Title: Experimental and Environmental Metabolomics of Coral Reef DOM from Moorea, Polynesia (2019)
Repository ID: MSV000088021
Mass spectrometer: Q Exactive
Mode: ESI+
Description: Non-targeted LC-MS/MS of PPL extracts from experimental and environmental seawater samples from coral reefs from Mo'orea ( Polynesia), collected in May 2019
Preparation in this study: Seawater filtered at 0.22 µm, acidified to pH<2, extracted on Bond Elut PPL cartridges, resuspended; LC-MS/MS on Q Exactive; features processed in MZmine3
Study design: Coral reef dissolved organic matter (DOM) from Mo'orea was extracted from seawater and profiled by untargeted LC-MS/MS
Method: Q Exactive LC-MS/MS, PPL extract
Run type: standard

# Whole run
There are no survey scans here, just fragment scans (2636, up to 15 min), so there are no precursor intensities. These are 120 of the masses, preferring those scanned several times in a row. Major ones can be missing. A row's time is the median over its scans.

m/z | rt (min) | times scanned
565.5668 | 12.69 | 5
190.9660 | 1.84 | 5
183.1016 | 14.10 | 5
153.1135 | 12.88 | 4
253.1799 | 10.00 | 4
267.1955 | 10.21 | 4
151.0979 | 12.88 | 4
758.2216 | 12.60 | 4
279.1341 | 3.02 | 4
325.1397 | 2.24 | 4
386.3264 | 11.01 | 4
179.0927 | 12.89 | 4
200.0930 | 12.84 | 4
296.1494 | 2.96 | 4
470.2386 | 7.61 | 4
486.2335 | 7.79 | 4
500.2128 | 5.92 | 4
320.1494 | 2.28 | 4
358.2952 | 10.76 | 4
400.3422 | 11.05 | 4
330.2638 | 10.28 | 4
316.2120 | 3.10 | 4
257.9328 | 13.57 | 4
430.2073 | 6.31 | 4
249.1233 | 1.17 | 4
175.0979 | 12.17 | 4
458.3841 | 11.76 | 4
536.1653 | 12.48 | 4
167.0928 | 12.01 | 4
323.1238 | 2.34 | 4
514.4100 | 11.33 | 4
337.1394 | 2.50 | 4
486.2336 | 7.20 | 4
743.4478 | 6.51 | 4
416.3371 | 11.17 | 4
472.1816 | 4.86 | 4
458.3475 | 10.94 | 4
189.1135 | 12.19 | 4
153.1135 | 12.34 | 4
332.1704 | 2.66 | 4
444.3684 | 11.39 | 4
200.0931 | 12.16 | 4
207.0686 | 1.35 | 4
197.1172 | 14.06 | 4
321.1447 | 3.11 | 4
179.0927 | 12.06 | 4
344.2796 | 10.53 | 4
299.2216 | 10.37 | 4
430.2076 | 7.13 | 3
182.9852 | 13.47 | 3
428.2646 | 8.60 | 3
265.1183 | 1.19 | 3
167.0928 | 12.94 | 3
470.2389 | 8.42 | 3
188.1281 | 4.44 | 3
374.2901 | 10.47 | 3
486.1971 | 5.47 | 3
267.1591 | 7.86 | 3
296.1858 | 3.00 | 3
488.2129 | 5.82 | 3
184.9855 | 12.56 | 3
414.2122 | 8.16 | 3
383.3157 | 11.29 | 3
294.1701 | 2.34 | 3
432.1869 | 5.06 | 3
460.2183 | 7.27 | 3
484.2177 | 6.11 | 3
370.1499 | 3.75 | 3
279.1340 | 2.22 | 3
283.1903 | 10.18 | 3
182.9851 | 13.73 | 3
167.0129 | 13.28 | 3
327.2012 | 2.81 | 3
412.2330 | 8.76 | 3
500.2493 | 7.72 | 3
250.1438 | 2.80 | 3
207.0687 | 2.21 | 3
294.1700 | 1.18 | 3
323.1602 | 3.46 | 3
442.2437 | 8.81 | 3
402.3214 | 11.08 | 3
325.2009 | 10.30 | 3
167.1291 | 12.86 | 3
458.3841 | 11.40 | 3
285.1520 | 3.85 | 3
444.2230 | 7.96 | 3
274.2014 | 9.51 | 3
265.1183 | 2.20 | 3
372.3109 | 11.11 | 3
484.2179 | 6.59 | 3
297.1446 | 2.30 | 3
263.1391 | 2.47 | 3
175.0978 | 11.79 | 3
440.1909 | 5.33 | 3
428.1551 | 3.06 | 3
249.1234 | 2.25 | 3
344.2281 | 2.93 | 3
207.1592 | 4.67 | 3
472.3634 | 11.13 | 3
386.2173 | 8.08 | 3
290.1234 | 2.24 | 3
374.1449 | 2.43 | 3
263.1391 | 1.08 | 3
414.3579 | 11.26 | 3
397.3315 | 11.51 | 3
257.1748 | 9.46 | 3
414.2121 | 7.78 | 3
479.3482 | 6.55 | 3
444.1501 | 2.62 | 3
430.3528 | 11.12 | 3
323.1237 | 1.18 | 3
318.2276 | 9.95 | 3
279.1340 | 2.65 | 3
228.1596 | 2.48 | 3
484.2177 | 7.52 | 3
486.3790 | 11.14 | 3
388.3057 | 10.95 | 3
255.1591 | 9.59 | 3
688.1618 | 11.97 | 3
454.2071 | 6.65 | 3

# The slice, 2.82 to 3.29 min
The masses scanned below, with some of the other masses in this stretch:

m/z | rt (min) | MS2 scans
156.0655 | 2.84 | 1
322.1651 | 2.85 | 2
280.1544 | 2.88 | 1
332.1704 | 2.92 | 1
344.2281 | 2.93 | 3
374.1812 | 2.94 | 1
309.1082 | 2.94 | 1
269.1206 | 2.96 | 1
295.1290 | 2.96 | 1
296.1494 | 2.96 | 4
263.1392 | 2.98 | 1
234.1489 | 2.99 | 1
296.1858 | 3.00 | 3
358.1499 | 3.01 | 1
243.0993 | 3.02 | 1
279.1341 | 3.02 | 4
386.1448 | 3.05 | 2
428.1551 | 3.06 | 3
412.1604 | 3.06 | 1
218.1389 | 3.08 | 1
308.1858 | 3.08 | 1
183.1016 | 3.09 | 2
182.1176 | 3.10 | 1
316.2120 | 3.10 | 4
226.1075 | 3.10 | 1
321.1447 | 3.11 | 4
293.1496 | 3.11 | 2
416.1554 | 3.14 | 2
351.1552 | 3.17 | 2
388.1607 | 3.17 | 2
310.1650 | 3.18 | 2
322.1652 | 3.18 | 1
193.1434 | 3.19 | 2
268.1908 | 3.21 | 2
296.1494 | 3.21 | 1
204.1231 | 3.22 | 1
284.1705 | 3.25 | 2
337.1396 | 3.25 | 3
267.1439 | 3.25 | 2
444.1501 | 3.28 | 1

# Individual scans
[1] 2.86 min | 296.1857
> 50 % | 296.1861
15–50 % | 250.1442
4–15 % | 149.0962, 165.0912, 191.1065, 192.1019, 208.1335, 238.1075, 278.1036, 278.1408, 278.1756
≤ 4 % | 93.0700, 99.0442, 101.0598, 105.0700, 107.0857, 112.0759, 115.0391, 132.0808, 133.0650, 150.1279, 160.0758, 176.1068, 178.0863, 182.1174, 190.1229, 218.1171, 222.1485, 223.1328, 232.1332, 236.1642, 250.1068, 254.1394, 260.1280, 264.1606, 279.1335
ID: Fragment formulas: 278.1756 C16H24NO3+, 250.1442 C14H20NO3+, 238.1075 C12H16NO4+, 192.1019 C11H14NO2+, 165.0912 C10H13O2+, 149.0962 C10H13O+. Composition C16H26NO4+; not identified further.

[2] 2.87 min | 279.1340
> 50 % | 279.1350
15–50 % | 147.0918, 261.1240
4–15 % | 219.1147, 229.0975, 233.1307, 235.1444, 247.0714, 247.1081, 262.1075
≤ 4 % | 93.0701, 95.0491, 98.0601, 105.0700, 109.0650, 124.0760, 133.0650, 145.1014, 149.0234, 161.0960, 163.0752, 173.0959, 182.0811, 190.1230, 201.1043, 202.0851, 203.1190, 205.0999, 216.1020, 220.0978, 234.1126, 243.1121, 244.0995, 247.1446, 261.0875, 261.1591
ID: Fragment formulas: 261.1240 C14H17N2O3+, 247.1081 C13H15N2O3+, 229.0975 C13H13N2O2+, 147.0918 C9H11N2+. Composition C14H19N2O4+; not identified further.

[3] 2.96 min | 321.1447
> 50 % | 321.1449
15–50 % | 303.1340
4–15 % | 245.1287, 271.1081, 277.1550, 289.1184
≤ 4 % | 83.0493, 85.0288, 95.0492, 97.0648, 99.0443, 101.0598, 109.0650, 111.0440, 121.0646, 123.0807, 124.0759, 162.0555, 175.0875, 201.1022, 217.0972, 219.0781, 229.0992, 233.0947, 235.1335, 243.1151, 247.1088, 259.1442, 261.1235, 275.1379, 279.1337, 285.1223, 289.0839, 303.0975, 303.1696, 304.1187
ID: Peaks explained: 303.1340 C16H19N2O4+, 289.1184 C15H17N2O4+, 277.1550 C15H21N2O3+, 271.1081 C15H15N2O3+, 261.1235 C14H17N2O3+, 245.1287 C14H17N2O2+. Composition C16H21N2O5+; not identified further.

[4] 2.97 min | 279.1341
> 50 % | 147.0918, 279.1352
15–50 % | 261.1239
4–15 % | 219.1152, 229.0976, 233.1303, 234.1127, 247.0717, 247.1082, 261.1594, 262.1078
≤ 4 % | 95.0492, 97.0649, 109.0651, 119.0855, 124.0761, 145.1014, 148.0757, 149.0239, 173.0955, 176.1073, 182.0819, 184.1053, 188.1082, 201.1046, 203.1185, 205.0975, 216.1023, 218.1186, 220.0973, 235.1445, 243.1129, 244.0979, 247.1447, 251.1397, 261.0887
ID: Fragments: 262.1078 C14H16NO4+, 261.1239 C14H17N2O3+, 247.1082 C13H15N2O3+, 234.1127 C13H16NO3+, 229.0976 C13H13N2O2+, 147.0918 C9H11N2+. Composition C14H19N2O4+; not identified further.

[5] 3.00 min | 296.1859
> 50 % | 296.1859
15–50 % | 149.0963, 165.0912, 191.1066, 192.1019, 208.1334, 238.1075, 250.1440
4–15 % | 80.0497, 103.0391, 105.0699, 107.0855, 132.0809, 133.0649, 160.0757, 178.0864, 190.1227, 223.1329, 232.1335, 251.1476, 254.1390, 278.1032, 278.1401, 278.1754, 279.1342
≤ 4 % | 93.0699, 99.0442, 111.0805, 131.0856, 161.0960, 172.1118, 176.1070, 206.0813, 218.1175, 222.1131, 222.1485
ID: Fragments: 250.1440 C14H20NO3+, 192.1019 C11H14NO2+, 165.0912 C10H13O2+, 149.0963 C10H13O+. Composition C16H26NO4+; not identified further.

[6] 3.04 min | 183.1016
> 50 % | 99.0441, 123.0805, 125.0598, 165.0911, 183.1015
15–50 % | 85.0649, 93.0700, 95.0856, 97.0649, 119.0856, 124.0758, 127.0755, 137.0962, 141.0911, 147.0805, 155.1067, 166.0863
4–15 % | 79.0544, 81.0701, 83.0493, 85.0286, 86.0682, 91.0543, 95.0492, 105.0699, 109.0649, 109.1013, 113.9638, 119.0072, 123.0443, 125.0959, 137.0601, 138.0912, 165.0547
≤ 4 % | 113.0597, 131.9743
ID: Peaks explained: 165.0911 C10H13O2+, 155.1067 C9H15O2+, 137.0962 C9H13O+, 125.0598 C7H9O2+, 123.0805 C8H11O+, 99.0441 C5H7O2+. Composition C10H15O3+; not identified further. Possibly formed in the source.

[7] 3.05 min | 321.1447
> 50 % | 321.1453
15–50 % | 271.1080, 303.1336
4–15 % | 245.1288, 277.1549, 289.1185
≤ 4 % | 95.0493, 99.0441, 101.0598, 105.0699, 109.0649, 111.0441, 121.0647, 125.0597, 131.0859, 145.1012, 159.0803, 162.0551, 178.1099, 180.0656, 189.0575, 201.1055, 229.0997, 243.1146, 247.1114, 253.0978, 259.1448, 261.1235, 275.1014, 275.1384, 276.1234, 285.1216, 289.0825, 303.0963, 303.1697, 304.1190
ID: Fragments: 303.1336 C16H19N2O4+, 289.1185 C15H17N2O4+, 277.1549 C15H21N2O3+, 275.1384 C15H19N2O3+, 271.1080 C15H15N2O3+, 245.1288 C14H17N2O2+. Composition C16H21N2O5+; not identified further.

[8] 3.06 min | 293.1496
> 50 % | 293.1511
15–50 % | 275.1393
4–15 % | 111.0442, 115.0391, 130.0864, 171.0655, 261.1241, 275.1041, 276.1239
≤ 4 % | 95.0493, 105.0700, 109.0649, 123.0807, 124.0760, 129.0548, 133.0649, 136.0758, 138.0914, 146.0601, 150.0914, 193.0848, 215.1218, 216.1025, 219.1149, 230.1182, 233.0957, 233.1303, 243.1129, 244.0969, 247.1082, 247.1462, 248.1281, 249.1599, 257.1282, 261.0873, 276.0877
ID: Fragment formulas: 276.1239 C15H18NO4+, 275.1393 C15H19N2O3+, 261.1241 C14H17N2O3+, 171.0655 C8H11O4+. Composition C15H21N2O4+; not identified further.

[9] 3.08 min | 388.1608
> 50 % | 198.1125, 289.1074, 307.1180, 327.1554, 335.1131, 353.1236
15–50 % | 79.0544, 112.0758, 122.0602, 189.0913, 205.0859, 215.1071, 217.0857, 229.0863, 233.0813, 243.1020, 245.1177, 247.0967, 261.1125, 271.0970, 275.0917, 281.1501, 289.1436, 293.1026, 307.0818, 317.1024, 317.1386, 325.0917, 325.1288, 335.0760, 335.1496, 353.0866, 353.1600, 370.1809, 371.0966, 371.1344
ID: Fragment formulas: 371.1344 C17H23O9+, 353.1236 C17H21O8+, 335.1131 C17H19O7+, 307.1180 C16H19O6+, 289.1074 C16H17O5+, 198.1125 C10H16NO3+. Composition C17H26NO9+; not identified further.

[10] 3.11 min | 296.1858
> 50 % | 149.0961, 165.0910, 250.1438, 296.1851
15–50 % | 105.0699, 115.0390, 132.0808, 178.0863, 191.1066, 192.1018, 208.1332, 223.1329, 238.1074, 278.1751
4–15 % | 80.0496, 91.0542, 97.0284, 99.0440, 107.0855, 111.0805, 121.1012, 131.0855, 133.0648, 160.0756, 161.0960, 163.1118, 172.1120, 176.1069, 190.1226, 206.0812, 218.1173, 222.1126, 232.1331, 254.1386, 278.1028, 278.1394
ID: Peaks explained: 250.1438 C14H20NO3+, 238.1074 C12H16NO4+, 208.1332 C12H18NO2+, 191.1066 C12H15O2+, 165.0910 C10H13O2+, 149.0961 C10H13O+. Composition C16H26NO4+; not identified further.

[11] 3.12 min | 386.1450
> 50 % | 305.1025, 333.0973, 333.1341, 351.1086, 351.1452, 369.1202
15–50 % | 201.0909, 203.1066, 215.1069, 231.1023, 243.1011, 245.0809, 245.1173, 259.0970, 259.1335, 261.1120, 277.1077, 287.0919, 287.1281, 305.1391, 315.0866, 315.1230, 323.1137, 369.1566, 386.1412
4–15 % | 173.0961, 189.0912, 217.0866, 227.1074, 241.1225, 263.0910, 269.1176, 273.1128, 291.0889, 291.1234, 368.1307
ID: C17H24NO9+; most likely C17H20O9 as [M+NH4]+. No structure assigned.

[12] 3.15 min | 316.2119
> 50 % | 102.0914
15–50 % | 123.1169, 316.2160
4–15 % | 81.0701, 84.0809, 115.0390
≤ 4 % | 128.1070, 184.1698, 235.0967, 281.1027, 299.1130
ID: Assigned product ions: 123.1169 C9H15+, 115.0390 C5H7O3+, 102.0914 C5H12NO+, 84.0809 C5H10N+, 81.0701 C6H9+. C16H30NO5+; most likely C16H29NO5 as [M+H]+. No structure assigned.
Structure candidates for C16H29NO5 [M+H]+, most likely first: COC(=O)CCC(=O)OCCN1C(C)(C)CC(O)CC1(C)C 9%; CC1(C)CC(OC(=O)CCCC(=O)O)CC(C)(C)N1CCO (in silico) 3%; COC(=O)CCC(=O)OC1CC(C)(C)N(CCO)C(C)(C)C1 (in silico) 3%; other 85%

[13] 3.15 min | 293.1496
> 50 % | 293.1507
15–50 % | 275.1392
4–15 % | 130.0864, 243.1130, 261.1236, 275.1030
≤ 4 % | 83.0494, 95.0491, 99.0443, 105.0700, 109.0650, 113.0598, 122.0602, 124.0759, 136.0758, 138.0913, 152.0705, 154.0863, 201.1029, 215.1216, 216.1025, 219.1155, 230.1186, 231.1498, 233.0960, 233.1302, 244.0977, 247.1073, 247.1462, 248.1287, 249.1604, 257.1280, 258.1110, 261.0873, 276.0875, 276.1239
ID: Peaks explained: 275.1392 C15H19N2O3+, 261.1236 C14H17N2O3+. Composition C15H21N2O4+; not identified further.

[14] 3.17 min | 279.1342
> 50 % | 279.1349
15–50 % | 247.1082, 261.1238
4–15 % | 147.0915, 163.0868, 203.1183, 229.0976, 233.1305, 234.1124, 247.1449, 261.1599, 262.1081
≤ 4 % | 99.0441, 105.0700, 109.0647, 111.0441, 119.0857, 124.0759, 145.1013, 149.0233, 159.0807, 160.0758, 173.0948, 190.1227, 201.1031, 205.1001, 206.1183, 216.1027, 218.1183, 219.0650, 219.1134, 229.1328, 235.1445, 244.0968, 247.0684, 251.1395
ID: Peaks explained: 261.1238 C14H17N2O3+, 247.1082 C13H15N2O3+, 203.1183 C12H15N2O+, 163.0868 C9H11N2O+. Composition C14H19N2O4+; not identified further.

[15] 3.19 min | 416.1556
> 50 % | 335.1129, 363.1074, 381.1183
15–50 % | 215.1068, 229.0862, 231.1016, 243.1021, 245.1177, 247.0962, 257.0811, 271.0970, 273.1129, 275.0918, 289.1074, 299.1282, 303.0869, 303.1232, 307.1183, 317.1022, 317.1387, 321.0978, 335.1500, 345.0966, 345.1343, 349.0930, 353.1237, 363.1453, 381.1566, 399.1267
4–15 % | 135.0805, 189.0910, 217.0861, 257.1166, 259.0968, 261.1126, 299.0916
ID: Fragment formulas: 381.1183 C18H21O9+, 363.1074 C18H19O8+, 335.1129 C17H19O7+, 317.1022 C17H17O6+. C18H26NO10+; most likely C18H22O10 as [M+NH4]+. No structure assigned.

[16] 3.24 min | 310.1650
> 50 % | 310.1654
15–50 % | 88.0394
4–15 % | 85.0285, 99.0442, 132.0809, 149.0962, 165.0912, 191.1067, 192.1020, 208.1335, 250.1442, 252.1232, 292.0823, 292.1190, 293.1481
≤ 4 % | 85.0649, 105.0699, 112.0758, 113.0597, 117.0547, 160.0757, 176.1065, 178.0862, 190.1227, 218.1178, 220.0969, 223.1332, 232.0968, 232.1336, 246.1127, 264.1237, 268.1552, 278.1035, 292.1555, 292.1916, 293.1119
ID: Assigned ions: 252.1232 C13H18NO4+, 250.1442 C14H20NO3+, 192.1020 C11H14NO2+, 165.0912 C10H13O2+, 99.0442 C5H7O2+, 88.0394 C3H6NO2+. Composition C16H24NO5+; not identified further.

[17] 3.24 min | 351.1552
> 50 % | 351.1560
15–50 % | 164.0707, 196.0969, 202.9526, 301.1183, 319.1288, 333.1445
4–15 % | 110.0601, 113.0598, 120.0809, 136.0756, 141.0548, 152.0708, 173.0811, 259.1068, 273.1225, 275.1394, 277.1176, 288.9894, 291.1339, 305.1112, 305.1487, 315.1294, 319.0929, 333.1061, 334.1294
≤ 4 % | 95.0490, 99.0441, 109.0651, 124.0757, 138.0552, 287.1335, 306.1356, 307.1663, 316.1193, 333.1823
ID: Assigned product ions: 333.1445 C17H21N2O5+, 164.0707 C9H10NO2+. Ion formula probably C17H23N2O6+.

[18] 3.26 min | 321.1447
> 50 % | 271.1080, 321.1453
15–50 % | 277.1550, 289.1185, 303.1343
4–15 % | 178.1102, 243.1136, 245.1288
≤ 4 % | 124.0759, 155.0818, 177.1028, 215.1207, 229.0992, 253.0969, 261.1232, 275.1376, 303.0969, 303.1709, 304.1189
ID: Fragments: 303.1343 C16H19N2O4+, 289.1185 C15H17N2O4+, 277.1550 C15H21N2O3+, 271.1080 C15H15N2O3+, 245.1288 C14H17N2O2+, 243.1136 C14H15N2O2+. C16H21N2O5+; most likely C16H20N2O5 as [M+H]+. No structure assigned.

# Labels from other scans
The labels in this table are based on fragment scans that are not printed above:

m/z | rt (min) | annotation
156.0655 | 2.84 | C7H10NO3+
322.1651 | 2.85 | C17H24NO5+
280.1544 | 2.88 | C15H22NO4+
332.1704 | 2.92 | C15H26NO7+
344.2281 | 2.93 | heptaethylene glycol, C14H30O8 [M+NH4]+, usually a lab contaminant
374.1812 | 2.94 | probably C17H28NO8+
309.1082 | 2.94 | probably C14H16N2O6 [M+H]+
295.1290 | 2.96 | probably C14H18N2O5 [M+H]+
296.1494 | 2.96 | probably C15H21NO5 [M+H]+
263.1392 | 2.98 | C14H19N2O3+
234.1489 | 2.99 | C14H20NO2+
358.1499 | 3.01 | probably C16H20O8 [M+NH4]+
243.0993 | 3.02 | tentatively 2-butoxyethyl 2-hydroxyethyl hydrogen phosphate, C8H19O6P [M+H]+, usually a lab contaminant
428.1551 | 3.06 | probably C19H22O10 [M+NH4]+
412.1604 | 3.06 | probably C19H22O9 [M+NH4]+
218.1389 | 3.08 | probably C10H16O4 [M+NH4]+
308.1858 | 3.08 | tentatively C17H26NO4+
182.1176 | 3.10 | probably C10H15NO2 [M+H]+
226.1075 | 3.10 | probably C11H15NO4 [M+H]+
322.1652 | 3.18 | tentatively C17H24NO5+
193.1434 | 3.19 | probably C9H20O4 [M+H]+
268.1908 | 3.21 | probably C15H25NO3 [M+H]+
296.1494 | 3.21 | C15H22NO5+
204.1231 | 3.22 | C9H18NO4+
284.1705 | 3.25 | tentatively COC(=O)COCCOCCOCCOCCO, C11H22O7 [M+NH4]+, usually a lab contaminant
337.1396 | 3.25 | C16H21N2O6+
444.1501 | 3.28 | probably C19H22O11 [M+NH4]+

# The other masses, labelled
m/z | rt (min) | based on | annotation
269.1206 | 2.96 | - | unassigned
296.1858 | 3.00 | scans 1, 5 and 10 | C16H26NO4+
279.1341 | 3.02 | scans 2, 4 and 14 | C14H19N2O4+
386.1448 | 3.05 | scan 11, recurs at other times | probably C17H20O9 [M+NH4]+ (perhaps background, or a peak's tail)
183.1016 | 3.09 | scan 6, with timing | probably [M+H-H2O]+ of the molecule that gives 218.1389 (C10H16O4)
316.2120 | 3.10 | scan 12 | probably C16H29NO5 [M+H]+
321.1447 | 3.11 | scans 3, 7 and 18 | probably C16H20N2O5 [M+H]+
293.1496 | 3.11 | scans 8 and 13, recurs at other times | C15H21N2O4+ (perhaps background, or a peak's tail)
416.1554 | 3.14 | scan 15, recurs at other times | probably C18H22O10 [M+NH4]+ (perhaps background, or a peak's tail)
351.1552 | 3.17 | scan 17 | tentatively C17H23N2O6+
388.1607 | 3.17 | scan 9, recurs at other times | C17H26NO9+ (perhaps background, or a peak's tail)
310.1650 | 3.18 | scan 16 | C16H24NO5+
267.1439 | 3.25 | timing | probably [M+H]+ of the molecule that gives 284.1705 (tentatively COC(=O)COCCOCCOCCOCCO), usually a lab contaminant

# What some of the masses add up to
- At 3.08 min, 2 masses probably come from one molecule, C10H16O4: 218.1389 [M+NH4]+ and 183.1016 [M+H-H2O]+.
- At 3.25 min, 2 masses probably come from one molecule, tentatively COC(=O)COCCOCCOCCOCCO (C11H22O7), usually a lab contaminant: 284.1705 [M+NH4]+ and 267.1439 [M+H]+.